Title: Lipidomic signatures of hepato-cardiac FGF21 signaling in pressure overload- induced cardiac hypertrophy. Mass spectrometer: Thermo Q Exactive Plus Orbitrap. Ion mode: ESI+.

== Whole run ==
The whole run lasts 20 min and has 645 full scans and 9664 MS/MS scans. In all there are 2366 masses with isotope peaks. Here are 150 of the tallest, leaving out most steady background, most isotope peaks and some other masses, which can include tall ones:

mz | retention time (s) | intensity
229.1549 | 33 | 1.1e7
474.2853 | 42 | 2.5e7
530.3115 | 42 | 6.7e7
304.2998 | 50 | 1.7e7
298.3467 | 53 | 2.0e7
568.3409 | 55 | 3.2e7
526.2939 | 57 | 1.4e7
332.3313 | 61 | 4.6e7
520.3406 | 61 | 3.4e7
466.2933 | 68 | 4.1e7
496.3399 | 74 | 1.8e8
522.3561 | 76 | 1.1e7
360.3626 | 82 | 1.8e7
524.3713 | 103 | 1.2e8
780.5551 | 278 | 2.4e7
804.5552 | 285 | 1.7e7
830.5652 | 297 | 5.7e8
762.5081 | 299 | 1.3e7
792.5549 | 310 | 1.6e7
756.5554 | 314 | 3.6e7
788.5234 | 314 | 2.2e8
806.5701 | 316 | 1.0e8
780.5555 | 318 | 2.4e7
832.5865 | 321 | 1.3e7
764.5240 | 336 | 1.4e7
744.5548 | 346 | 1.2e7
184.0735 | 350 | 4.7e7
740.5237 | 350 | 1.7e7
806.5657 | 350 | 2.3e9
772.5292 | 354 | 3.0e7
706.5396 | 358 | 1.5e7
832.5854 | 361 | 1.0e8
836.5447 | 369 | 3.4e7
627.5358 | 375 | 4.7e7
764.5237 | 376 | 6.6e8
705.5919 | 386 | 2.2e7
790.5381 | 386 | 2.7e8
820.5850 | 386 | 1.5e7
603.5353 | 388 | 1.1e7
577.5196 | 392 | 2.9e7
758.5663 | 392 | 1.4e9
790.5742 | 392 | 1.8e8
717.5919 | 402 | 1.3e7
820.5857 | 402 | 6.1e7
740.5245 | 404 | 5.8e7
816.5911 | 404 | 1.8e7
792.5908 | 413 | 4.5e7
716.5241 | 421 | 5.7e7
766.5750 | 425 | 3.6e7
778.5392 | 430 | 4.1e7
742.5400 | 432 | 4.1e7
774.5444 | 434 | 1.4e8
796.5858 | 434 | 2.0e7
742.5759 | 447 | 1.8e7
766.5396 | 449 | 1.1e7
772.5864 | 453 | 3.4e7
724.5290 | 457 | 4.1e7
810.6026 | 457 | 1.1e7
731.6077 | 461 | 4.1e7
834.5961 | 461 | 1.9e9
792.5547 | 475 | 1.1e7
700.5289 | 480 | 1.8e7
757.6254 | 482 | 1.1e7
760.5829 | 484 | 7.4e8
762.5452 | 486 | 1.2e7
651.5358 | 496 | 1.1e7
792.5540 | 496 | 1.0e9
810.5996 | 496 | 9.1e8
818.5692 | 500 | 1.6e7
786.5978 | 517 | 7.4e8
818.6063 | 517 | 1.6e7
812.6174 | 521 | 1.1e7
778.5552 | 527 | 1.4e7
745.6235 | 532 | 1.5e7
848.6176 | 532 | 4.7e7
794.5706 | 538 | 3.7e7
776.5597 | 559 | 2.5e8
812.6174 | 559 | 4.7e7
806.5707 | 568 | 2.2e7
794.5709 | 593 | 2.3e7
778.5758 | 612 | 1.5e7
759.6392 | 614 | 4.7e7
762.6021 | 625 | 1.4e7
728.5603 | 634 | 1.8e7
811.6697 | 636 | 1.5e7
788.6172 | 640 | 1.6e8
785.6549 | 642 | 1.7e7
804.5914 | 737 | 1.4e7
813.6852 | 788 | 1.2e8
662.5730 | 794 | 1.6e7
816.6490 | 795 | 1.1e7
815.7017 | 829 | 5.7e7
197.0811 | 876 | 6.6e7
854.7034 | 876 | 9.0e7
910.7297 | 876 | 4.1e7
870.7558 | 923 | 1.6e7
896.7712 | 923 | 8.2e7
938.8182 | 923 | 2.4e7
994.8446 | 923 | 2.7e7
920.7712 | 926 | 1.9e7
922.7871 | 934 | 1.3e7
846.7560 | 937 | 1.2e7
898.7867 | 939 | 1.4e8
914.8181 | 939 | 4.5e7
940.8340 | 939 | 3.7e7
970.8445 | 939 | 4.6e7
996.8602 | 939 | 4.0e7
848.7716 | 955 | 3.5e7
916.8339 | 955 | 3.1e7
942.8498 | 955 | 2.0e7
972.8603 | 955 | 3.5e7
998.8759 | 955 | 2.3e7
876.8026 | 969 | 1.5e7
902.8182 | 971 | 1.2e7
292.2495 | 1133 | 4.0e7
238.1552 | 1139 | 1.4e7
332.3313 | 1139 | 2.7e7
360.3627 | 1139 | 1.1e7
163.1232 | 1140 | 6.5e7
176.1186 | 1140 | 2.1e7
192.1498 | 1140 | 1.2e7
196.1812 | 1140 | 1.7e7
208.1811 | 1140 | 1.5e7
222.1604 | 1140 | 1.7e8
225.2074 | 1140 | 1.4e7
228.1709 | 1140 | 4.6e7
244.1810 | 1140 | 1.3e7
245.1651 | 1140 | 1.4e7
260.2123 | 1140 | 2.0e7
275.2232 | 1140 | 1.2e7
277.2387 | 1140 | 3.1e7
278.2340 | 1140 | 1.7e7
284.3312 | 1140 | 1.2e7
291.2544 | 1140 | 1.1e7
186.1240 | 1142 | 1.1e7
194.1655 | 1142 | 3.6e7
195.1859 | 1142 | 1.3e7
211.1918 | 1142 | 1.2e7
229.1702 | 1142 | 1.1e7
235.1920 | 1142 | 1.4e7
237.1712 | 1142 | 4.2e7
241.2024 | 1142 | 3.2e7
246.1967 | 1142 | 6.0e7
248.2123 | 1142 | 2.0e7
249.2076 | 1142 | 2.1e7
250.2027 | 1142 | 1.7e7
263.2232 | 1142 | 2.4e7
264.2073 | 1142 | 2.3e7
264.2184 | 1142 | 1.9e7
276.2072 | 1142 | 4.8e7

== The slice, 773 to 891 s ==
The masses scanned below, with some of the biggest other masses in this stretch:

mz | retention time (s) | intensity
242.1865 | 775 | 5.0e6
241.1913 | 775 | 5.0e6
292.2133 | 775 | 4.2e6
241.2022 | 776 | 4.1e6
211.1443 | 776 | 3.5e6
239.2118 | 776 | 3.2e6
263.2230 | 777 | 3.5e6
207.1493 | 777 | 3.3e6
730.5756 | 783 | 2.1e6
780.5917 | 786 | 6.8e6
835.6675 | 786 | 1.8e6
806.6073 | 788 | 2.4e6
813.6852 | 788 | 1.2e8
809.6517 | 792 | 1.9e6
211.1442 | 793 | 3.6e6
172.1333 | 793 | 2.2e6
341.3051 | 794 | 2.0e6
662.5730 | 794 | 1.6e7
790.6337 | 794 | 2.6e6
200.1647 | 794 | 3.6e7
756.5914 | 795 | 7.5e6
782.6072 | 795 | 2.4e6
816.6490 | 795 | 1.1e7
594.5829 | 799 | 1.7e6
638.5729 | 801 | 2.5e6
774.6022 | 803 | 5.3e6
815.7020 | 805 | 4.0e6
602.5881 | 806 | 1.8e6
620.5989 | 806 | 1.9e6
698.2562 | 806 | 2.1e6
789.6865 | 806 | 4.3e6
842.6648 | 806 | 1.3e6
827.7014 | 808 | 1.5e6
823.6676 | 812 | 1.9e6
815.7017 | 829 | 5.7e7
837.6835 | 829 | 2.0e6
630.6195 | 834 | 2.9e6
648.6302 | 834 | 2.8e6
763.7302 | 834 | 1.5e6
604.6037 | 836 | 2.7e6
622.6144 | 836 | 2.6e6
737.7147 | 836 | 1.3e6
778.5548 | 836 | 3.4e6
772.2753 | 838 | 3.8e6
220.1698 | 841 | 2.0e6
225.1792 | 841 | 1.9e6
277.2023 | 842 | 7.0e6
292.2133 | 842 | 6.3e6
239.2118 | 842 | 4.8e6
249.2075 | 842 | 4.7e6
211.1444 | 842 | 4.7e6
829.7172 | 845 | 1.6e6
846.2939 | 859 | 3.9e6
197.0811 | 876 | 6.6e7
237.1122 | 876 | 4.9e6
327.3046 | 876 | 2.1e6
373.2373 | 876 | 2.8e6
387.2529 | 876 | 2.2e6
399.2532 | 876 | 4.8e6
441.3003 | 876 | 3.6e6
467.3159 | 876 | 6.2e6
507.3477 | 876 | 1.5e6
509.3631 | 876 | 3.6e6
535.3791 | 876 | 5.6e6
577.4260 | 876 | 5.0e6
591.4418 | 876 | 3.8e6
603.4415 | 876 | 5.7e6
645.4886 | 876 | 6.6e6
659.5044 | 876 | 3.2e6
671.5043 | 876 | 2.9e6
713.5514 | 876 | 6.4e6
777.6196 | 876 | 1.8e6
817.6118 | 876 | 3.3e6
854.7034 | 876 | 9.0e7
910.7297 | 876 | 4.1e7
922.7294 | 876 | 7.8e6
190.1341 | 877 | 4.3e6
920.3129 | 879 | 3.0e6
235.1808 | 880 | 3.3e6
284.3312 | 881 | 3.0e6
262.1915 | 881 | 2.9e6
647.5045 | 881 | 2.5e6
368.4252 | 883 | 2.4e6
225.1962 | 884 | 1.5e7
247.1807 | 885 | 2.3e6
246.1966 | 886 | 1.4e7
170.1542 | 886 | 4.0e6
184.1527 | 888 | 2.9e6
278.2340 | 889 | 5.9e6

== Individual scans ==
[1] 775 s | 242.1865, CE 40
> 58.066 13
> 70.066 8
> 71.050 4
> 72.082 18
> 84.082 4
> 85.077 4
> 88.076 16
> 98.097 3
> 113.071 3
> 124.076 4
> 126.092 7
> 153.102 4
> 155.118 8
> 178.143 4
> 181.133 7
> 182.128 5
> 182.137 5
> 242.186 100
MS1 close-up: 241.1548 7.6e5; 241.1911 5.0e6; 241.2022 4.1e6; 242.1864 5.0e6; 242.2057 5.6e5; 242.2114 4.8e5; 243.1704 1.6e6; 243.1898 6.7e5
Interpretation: Best ion formula, uncertain: C12H24N3O2+. This spectrum alone may not be enough to confirm it.
Assigned peaks:
58.066 C3H8N+
70.066 C4H8N+
71.050 C4H7O+
72.082 C4H10N+
84.082 C5H10N+
85.077 C4H9N2+
88.076 C4H10NO+
98.097 C6H12N+
113.071 C5H9N2O+
124.076 C7H10NO+
126.092 C7H12NO+
153.102 C8H13N2O+
155.118 C8H15N2O+
242.186 precursor

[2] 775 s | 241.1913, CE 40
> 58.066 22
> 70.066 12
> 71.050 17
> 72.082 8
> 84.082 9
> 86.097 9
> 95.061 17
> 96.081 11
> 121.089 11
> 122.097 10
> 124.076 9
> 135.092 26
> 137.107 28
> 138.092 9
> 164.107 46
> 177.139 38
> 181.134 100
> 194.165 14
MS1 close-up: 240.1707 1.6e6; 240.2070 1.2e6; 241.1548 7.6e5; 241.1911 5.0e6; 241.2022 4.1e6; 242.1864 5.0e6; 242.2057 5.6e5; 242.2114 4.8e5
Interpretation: By mass alone: 137.107 C8H13N2+, 96.081 C6H10N+, 95.061 C5H7N2+, 86.097 C5H12N+, 84.082 C5H10N+, 72.082 C4H10N+, 71.050 C4H7O+, 70.066 C4H8N+. The spectrum may be mixed.

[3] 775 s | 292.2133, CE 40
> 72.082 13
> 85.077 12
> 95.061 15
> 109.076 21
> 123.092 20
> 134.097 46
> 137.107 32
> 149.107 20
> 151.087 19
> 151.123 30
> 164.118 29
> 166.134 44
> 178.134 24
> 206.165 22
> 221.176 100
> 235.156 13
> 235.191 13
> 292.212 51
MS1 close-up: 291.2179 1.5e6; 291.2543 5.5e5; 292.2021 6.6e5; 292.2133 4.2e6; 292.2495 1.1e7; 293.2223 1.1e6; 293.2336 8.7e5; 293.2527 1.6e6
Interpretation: By mass alone: 137.107 C8H13N2+, 123.092 C7H11N2+, 109.076 C6H9N2+, 95.061 C5H7N2+, 85.077 C4H9N2+, 72.082 C4H10N+. The spectrum may be mixed.

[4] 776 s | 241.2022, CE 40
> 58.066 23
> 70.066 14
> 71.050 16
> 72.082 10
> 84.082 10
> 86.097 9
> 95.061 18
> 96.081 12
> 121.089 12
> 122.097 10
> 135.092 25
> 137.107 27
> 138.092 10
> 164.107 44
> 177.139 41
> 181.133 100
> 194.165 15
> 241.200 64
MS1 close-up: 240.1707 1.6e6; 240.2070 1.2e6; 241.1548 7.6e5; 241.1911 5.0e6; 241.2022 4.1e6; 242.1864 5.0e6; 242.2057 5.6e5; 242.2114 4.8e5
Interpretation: By mass alone: 96.081 C6H10N+, 95.061 C5H7N2+, 86.097 C5H12N+, 84.082 C5H10N+, 72.082 C4H10N+, 70.066 C4H8N+. The spectrum may be mixed.

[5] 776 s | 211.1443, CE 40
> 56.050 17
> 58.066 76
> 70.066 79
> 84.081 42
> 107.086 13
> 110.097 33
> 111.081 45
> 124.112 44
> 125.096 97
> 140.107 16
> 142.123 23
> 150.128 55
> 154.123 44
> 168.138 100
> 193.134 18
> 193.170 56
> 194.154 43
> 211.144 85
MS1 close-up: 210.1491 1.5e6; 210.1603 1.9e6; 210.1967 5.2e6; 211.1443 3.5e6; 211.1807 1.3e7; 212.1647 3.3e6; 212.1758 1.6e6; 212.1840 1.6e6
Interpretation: Ion C11H19N2O2+, likely [M+H]+ of C11H18N2O2; structure open. The spectrum may be mixed.
Assigned peaks:
56.050 C3H6N+
58.066 C3H8N+
70.066 C4H8N+
84.081 C5H10N+
107.086 C8H11+
110.097 C7H12N+
111.081 C7H11O+
124.112 C8H14N+
125.096 C8H13O+
140.107 C8H14NO+
142.123 C8H16NO+
150.128 C10H16N+
154.123 C9H16NO+
168.138 C10H18NO+
193.134 C11H17N2O+
211.144 precursor

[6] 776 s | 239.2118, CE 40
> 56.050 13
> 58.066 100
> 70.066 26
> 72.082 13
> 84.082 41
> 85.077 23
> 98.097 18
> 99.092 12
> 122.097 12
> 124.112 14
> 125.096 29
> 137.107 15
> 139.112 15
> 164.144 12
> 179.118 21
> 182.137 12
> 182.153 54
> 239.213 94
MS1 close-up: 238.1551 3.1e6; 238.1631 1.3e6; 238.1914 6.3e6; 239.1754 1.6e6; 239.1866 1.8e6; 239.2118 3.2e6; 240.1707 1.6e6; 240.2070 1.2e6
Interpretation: Best ion formula, uncertain: C14H27N2O+. This spectrum alone may not be enough to confirm it. The spectrum may be mixed.
Assigned peaks:
56.050 C3H6N+
58.066 C3H8N+
70.066 C4H8N+
72.082 C4H10N+
84.082 C5H10N+
85.077 C4H9N2+
98.097 C6H12N+
99.092 C5H11N2+
124.112 C8H14N+
125.096 C8H13O+
137.107 C8H13N2+
139.112 C9H15O+
164.144 C11H18N+
239.213 precursor

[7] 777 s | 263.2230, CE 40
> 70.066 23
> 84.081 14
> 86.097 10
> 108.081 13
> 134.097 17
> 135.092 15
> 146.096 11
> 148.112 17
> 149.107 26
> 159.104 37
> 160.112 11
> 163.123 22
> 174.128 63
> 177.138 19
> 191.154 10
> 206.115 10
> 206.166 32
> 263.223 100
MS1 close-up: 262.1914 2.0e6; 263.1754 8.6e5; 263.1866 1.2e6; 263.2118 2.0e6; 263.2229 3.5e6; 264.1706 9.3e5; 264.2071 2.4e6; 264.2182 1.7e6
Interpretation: By mass alone: 108.081 C7H10N+, 86.097 C5H12N+, 84.081 C5H10N+, 70.066 C4H8N+. Possible markers: 86.097 (leucine or isoleucine immonium), 84.081 (lysine or pipecolate immonium), 70.066 (proline immonium). The spectrum may be mixed.

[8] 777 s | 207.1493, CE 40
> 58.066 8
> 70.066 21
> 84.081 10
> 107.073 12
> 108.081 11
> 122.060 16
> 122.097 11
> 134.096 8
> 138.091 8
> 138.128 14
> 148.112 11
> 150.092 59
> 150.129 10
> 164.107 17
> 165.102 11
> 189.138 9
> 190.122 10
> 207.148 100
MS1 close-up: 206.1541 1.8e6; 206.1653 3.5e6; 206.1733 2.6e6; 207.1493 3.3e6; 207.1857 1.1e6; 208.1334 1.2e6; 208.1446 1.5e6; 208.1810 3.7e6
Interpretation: Mass differences fit H2O to 189.138, C3H6 to 165.102. By mass alone: 150.129 C10H16N+, 122.060 C7H8NO+, 108.081 C7H10N+, 84.081 C5H10N+, 70.066 C4H8N+, 58.066 C3H8N+. Possible markers: 84.081 (lysine or pipecolate immonium), 70.066 (proline immonium).

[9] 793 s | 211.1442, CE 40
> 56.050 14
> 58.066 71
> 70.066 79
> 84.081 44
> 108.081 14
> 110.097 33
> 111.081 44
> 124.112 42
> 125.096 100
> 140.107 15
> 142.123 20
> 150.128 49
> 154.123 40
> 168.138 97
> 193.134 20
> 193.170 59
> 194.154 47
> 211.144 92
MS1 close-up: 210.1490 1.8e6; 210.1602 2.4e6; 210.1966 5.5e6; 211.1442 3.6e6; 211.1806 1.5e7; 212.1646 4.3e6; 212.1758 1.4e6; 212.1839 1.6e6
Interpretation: The ion is C11H19N2O2+.
Assigned peaks:
56.050 C3H6N+
58.066 C3H8N+
70.066 C4H8N+
84.081 C5H10N+
108.081 C7H10N+
110.097 C7H12N+
111.081 C7H11O+
124.112 C8H14N+
125.096 C8H13O+
140.107 C8H14NO+
142.123 C8H16NO+
150.128 C10H16N+
154.123 C9H16NO+
168.138 C10H18NO+
193.134 C11H17N2O+
211.144 precursor

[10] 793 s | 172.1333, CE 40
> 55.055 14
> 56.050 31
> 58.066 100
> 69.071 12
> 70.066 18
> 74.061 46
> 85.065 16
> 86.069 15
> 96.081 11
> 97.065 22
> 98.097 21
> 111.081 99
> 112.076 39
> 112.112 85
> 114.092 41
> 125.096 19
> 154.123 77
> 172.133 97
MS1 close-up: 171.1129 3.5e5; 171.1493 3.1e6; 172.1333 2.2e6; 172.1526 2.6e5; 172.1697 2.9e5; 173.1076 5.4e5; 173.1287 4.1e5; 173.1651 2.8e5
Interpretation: The ion is C9H18NO2+.
Assigned peaks:
55.055 C4H7+
56.050 C3H6N+
58.066 C3H8N+
69.071 C5H9+
70.066 C4H8N+
74.061 C3H8NO+
85.065 C5H9O+
96.081 C6H10N+
97.065 C6H9O+
98.097 C6H12N+
111.081 C7H11O+
112.076 C6H10NO+
112.112 C7H14N+
114.092 C6H12NO+
125.096 C8H13O+
154.123 C9H16NO+
172.133 precursor

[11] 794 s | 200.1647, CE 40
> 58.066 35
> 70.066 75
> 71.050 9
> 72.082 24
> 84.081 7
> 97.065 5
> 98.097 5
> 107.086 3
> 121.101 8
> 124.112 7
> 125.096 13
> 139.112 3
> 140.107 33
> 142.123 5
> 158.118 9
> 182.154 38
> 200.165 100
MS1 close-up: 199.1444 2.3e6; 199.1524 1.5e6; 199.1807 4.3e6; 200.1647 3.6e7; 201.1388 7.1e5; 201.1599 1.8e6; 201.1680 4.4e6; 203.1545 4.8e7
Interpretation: The ion is C11H22NO2+.
Assigned peaks:
58.066 C3H8N+
70.066 C4H8N+
71.050 C4H7O+
72.082 C4H10N+
84.081 C5H10N+
97.065 C6H9O+
98.097 C6H12N+
107.086 C8H11+
121.101 C9H13+
124.112 C8H14N+
125.096 C8H13O+
139.112 C9H15O+
140.107 C8H14NO+
142.123 C8H16NO+
158.118 C8H16NO2+
182.154 C11H20NO+
200.165 precursor

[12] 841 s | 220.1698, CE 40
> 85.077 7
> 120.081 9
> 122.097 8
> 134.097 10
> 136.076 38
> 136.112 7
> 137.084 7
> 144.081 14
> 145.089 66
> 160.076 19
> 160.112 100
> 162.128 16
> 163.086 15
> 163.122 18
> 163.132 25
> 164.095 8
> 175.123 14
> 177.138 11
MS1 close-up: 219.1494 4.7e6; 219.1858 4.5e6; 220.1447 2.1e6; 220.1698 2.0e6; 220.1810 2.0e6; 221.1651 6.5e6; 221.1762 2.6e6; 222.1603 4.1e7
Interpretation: By mass alone: 136.112 C9H14N+. The spectrum may be mixed.

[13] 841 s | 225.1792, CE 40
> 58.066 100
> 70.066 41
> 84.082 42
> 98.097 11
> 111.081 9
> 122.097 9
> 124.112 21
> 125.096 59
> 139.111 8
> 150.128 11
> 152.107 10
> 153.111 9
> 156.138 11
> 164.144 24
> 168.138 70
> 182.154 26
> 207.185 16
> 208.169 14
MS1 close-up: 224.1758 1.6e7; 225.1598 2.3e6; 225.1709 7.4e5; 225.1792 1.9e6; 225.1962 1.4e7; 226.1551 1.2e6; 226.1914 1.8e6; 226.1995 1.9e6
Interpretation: Not annotated. The spectrum may be mixed.

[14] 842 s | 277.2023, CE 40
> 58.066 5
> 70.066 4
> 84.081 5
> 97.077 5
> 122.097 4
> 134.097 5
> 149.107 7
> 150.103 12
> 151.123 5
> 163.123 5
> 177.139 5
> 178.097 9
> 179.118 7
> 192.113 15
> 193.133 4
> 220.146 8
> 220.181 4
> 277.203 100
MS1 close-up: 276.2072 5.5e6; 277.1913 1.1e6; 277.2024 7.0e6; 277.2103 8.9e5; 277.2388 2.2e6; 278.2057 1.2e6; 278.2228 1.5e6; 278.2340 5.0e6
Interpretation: By mass alone: 97.077 C5H9N2+, 84.081 C5H10N+, 70.066 C4H8N+. Possible markers: 84.081 (lysine or pipecolate immonium), 70.066 (proline immonium).

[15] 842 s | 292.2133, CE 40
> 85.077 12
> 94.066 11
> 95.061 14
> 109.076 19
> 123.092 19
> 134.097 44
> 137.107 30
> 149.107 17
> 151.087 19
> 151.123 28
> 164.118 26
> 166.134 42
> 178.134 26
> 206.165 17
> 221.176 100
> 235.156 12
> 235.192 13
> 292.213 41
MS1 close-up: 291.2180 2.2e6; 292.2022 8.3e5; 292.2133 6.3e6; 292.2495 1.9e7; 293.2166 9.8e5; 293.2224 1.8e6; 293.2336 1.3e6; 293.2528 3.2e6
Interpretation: By mass alone: 137.107 C8H13N2+, 123.092 C7H11N2+, 109.076 C6H9N2+, 95.061 C5H7N2+, 85.077 C4H9N2+. The spectrum may be mixed.

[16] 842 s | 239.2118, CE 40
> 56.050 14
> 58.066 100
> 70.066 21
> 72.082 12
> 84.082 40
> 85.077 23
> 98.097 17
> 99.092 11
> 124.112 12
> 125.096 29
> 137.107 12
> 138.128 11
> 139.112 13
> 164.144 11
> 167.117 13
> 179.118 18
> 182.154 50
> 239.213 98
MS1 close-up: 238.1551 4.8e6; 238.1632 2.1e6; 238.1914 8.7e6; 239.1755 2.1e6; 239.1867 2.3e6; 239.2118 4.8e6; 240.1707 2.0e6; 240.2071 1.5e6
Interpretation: By mass alone: 138.128 C9H16N+, 125.096 C8H13O+, 124.112 C8H14N+, 99.092 C5H11N2+, 98.097 C6H12N+, 85.077 C4H9N2+, 84.082 C5H10N+, 72.082 C4H10N+, 70.066 C4H8N+. Possible markers: 84.082 (lysine or pipecolate immonium), 70.066 (proline immonium). The spectrum may be mixed.

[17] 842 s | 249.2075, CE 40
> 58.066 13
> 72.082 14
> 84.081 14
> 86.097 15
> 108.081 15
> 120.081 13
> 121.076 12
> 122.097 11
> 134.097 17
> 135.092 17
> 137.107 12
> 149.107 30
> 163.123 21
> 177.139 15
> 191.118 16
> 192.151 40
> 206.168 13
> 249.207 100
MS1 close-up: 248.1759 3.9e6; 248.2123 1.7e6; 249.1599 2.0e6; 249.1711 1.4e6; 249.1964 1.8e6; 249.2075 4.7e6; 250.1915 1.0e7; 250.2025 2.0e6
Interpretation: By mass alone: 137.107 C8H13N2+, 121.076 C7H9N2+, 108.081 C7H10N+, 86.097 C5H12N+, 84.081 C5H10N+, 72.082 C4H10N+. Possible markers: 86.097 (leucine or isoleucine immonium), 84.081 (lysine or pipecolate immonium). The spectrum may be mixed.

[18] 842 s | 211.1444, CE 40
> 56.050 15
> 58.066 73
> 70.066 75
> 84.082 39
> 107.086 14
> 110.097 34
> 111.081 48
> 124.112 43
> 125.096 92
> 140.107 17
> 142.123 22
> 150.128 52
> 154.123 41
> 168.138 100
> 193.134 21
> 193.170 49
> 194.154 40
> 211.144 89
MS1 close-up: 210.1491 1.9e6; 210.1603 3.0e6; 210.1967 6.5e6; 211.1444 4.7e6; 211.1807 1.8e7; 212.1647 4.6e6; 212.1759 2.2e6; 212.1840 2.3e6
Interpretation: Ion C11H19N2O2+, likely [M+H]+ of C11H18N2O2; structure open. The spectrum may be mixed.
Assigned peaks:
56.050 C3H6N+
58.066 C3H8N+
70.066 C4H8N+
84.082 C5H10N+
107.086 C8H11+
110.097 C7H12N+
111.081 C7H11O+
124.112 C8H14N+
125.096 C8H13O+
140.107 C8H14NO+
142.123 C8H16NO+
150.128 C10H16N+
154.123 C9H16NO+
168.138 C10H18NO+
193.134 C11H17N2O+
211.144 precursor

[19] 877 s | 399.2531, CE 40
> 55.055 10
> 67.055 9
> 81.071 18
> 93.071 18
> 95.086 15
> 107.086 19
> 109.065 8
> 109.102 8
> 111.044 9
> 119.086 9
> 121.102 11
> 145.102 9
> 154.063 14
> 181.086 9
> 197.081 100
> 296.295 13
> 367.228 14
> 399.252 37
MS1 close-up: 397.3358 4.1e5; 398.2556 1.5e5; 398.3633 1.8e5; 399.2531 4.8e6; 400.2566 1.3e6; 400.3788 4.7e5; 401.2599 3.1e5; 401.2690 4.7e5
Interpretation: Best ion formula, uncertain: C25H35O4+.
Assigned peaks:
55.055 C4H7+
67.055 C5H7+
81.071 C6H9+
93.071 C7H9+
95.086 C7H11+
107.086 C8H11+
109.065 C7H9O+
109.102 C8H13+
111.044 C6H7O2+
119.086 C9H11+
121.102 C9H13+
145.102 C11H13+
154.063 C8H10O3+•
181.086 C10H13O3+
197.081 C10H13O4+
367.228 C24H31O3+
399.252 precursor
Chance of each structure for C25H34O4 [M+H]+:
13% COC1=C(OC)C(=O)C(CCCCCCCCCCc2ccccc2)=C(C)C1=O
87% something else

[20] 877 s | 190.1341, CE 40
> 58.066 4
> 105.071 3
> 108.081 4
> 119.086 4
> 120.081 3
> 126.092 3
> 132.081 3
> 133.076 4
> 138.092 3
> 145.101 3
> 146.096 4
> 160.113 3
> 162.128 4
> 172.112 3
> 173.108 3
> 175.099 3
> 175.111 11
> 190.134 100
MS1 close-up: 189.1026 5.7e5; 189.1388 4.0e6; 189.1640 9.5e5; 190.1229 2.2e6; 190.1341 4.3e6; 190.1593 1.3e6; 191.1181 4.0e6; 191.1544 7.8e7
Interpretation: Best ion formula, uncertain: C11H16N3+. The spectrum may be mixed.
Assigned peaks:
58.066 C3H8N+
105.071 C8H9+
108.081 C7H10N+
119.086 C9H11+
132.081 C9H10N+
133.076 C8H9N2+
146.096 C10H12N+
173.108 C11H13N2+
175.111 C10H13N3+•
190.134 precursor

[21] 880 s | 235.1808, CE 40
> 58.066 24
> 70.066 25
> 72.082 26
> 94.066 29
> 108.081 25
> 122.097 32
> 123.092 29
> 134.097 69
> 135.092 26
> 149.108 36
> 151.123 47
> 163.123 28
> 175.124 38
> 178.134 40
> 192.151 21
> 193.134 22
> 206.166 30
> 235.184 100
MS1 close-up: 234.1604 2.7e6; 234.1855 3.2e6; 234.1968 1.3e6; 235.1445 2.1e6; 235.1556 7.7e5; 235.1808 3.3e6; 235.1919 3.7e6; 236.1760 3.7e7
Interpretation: Mass differences fit C3H6 to 193.134. By mass alone: 149.108 C9H13N2+, 123.092 C7H11N2+, 108.081 C7H10N+, 94.066 C6H8N+, 72.082 C4H10N+, 70.066 C4H8N+. Possible markers: 70.066 (proline immonium). The spectrum may be mixed.

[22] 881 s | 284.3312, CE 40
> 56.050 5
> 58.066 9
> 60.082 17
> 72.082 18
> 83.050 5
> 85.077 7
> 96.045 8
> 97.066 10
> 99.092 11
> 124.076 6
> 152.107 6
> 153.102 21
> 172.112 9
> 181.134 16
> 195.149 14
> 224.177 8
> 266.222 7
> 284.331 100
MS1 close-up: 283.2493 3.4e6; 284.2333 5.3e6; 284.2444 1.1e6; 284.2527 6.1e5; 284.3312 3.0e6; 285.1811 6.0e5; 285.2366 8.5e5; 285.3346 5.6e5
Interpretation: Best ion formula, uncertain: C19H42N+. This spectrum alone may not be enough to confirm it. The spectrum may be mixed.

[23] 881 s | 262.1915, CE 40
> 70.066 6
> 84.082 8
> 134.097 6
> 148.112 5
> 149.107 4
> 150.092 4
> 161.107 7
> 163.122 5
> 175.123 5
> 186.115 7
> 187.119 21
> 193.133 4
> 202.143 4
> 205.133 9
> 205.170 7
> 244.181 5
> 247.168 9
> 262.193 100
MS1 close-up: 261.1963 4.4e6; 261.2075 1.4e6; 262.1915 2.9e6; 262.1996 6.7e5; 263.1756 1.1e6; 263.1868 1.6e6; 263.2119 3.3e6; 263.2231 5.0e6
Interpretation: By mass alone: 150.092 C9H12NO+, 84.082 C5H10N+, 70.066 C4H8N+. Possible markers: 84.082 (lysine or pipecolate immonium), 70.066 (proline immonium). The spectrum may be mixed.

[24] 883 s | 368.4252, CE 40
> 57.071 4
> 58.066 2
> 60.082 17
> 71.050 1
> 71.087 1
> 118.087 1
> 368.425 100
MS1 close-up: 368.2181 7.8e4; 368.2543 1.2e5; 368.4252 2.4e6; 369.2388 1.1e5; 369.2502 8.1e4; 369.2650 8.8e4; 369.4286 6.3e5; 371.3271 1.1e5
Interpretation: Likely docosyl(trimethyl)azanium, CCCCCCCCCCCCCCCCCCCCCC[N+](C)(C)C or a close isomer (C25H54N, [M]+).
Assigned peaks:
57.071 C4H9+
58.066 C3H8N+
60.082 C3H10N+
71.087 C5H11+
368.425 precursor

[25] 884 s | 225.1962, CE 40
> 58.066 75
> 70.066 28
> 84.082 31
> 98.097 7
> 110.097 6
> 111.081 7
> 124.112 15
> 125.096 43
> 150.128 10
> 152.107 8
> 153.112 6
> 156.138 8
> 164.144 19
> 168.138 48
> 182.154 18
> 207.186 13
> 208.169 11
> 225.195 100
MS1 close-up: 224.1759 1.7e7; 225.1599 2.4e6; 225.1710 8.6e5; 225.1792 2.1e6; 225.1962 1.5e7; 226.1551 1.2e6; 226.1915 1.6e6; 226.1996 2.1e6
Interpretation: Mass differences fit H2O to 207.186. By mass alone: 150.128 C10H16N+, 125.096 C8H13O+, 124.112 C8H14N+, 111.081 C7H11O+, 110.097 C7H12N+, 98.097 C6H12N+, 84.082 C5H10N+, 70.066 C4H8N+. Possible markers: 84.082 (lysine or pipecolate immonium), 70.066 (proline immonium).

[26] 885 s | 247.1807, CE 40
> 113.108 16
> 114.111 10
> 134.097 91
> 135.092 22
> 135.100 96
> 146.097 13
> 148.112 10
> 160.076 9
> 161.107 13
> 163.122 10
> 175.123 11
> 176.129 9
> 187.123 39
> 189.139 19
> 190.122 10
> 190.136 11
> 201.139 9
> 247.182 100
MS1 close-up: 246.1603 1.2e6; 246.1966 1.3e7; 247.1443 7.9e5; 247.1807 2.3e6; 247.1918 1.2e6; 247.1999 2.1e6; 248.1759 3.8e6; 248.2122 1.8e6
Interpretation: Best ion formula, uncertain: C15H23N2O+. Another ion of the same compound would help confirm this. The spectrum may be mixed.
Assigned peaks:
113.108 C6H13N2+
146.097 C10H12N+
148.112 C10H14N+
160.076 C10H10NO+
175.123 C11H15N2+
187.123 C12H15N2+
189.139 C12H17N2+
190.136 C13H18O+•
247.182 precursor

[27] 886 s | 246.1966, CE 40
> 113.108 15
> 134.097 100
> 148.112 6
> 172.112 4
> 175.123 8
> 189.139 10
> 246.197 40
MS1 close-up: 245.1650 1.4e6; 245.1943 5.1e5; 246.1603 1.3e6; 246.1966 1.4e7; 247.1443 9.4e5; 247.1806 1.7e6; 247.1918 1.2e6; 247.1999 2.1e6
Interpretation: Candidate ion formulas, none certain: C15H24N3+ 0.80. If C15H24N3+: assigned ions: 189.139 C12H17N2+, 175.123 C11H15N2+, 172.112 C12H14N+, 148.112 C10H14N+, 113.108 C6H13N2+.

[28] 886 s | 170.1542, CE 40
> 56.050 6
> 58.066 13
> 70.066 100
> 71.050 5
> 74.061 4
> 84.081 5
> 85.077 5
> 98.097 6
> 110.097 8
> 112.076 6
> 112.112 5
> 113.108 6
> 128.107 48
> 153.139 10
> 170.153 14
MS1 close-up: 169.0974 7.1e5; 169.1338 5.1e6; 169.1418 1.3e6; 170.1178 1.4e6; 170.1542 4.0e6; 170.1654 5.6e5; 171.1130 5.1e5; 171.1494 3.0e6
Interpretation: Ion C10H20NO+, likely [M+H]+ of C10H19NO; structure open.
Assigned peaks:
56.050 C3H6N+
58.066 C3H8N+
70.066 C4H8N+
71.050 C4H7O+
74.061 C3H8NO+
84.081 C5H10N+
98.097 C6H12N+
110.097 C7H12N+
112.076 C6H10NO+
112.112 C7H14N+
128.107 C7H14NO+
170.153 precursor

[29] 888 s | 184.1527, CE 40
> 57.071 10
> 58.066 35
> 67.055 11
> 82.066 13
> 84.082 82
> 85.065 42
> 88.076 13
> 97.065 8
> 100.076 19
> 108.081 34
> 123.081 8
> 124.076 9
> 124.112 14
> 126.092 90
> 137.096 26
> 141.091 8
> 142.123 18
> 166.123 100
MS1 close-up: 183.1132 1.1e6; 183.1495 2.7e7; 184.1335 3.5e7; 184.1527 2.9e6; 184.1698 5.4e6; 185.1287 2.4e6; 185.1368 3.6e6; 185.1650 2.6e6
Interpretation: Best ion formula, uncertain: C10H19N2O+. What was isolated is the M+1 isotope of that ion. The spectrum may be mixed.

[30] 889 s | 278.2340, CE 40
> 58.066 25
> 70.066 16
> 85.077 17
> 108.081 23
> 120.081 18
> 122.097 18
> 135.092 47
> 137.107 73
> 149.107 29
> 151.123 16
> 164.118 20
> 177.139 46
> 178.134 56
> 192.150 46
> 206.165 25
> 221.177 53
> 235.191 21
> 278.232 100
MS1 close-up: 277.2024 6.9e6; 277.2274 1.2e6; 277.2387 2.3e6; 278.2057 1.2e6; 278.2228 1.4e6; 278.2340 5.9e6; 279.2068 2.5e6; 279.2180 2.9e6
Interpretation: By mass alone: 137.107 C8H13N2+, 85.077 C4H9N2+, 70.066 C4H8N+. Possible markers: 70.066 (proline immonium).

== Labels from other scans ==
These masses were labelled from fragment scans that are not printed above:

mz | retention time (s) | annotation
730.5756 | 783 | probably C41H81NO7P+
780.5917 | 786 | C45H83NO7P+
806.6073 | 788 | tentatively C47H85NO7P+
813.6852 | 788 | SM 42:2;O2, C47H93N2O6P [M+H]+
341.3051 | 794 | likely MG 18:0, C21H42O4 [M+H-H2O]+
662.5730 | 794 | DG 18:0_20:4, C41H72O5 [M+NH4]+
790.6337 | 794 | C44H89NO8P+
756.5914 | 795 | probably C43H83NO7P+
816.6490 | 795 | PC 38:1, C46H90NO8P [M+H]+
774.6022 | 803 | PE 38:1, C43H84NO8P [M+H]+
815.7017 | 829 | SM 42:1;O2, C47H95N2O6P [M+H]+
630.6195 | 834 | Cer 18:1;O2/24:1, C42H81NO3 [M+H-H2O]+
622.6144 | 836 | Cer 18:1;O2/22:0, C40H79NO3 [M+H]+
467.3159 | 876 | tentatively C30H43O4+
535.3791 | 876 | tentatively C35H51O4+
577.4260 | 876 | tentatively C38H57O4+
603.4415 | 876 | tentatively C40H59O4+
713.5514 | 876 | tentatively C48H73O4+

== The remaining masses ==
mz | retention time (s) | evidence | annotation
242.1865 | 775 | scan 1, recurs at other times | tentatively C12H24N3O2+ (perhaps background, or a peak's tail)
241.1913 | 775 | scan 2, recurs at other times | no label (perhaps background, or a peak's tail)
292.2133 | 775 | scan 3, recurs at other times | no label (perhaps background, or a peak's tail)
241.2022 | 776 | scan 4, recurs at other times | no label (perhaps background, or a peak's tail)
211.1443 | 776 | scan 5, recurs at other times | probably C11H18N2O2 [M+H]+ (the spectrum may be mixed) (perhaps background, or a peak's tail)
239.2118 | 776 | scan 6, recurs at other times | tentatively C14H27N2O+ (the spectrum may be mixed) (perhaps background, or a peak's tail)
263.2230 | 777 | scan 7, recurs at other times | no label (perhaps background, or a peak's tail)
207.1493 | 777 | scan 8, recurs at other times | no label (perhaps background, or a peak's tail)
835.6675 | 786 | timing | probably [M+Na]+ of the molecule that gives 813.6852 (SM 42:2;O2)
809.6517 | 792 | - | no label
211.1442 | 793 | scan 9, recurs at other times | C11H19N2O2+ (perhaps background, or a peak's tail)
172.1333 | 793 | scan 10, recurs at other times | C9H18NO2+ (perhaps background, or a peak's tail)
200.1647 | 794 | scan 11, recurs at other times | C11H22NO2+ (perhaps background, or a peak's tail)
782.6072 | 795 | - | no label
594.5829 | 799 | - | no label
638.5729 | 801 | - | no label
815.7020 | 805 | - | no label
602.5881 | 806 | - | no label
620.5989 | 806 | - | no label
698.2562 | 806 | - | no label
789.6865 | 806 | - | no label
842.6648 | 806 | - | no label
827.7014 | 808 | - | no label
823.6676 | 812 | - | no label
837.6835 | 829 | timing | probably [M+Na]+ of the molecule that gives 815.7017 (SM 42:1;O2)
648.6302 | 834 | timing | probably [M+H]+ of the molecule that gives 630.6195 (Cer 18:1;O2/24:1)
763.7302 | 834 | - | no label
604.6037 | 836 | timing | probably [M+H-H2O]+ of the molecule that gives 622.6144 (Cer 18:1;O2/22:0)
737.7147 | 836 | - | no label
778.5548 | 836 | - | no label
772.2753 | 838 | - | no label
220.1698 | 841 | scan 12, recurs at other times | no label (perhaps background, or a peak's tail)
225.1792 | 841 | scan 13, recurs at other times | no label (perhaps background, or a peak's tail)
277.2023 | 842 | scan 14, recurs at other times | no label (perhaps background, or a peak's tail)
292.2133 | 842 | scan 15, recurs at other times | no label (perhaps background, or a peak's tail)
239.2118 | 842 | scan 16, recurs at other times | no label (perhaps background, or a peak's tail)
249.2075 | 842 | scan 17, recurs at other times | no label (perhaps background, or a peak's tail)
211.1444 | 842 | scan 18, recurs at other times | probably C11H18N2O2 [M+H]+ (the spectrum may be mixed) (perhaps background, or a peak's tail)
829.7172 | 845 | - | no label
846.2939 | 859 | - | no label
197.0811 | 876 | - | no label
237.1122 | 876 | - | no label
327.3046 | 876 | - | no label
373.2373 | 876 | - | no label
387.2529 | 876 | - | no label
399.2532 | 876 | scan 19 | tentatively C25H35O4+
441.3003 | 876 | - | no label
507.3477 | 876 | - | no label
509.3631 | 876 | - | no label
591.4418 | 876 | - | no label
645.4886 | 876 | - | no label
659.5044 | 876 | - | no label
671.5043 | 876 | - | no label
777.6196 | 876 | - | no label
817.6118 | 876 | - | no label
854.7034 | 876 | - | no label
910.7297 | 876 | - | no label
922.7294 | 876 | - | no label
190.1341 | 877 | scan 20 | tentatively C11H16N3+ (the spectrum may be mixed)
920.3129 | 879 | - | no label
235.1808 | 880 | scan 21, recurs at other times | no label (perhaps background, or a peak's tail)
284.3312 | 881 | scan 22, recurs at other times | tentatively C19H42N+ (the spectrum may be mixed) (perhaps background, or a peak's tail)
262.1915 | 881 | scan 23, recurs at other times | no label (perhaps background, or a peak's tail)
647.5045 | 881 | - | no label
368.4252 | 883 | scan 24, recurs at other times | likely docosyl(trimethyl)azanium or an isomer, C25H54N [M]+, usually a lab contaminant (perhaps background, or a peak's tail)
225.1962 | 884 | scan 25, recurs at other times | no label (perhaps background, or a peak's tail)
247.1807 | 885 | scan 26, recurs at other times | tentatively C15H23N2O+ (the spectrum may be mixed) (perhaps background, or a peak's tail)
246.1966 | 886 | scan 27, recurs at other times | no label (perhaps background, or a peak's tail)
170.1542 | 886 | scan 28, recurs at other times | probably C10H19NO [M+H]+ (perhaps background, or a peak's tail)
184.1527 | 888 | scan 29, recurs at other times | perhaps an isotope peak of C10H19N2O+ (perhaps background, or a peak's tail)
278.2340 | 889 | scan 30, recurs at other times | no label (perhaps background, or a peak's tail)

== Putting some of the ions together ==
- At 788 s, 2 masses probably come from one molecule, SM 42:2;O2 (C47H93N2O6P): 813.6852 [M+H]+ and 835.6675 [M+Na]+.
- At 829 s, 2 masses probably come from one molecule, SM 42:1;O2 (C47H95N2O6P): 815.7017 [M+H]+ and 837.6835 [M+Na]+.
- At 834 s, 2 masses probably come from one molecule, Cer 18:1;O2/24:1 (C42H81NO3): 630.6195 [M+H-H2O]+ and 648.6302 [M+H]+.
- At 836 s, 2 masses probably come from one molecule, Cer 18:1;O2/22:0 (C40H79NO3): 622.6144 [M+H]+ and 604.6037 [M+H-H2O]+.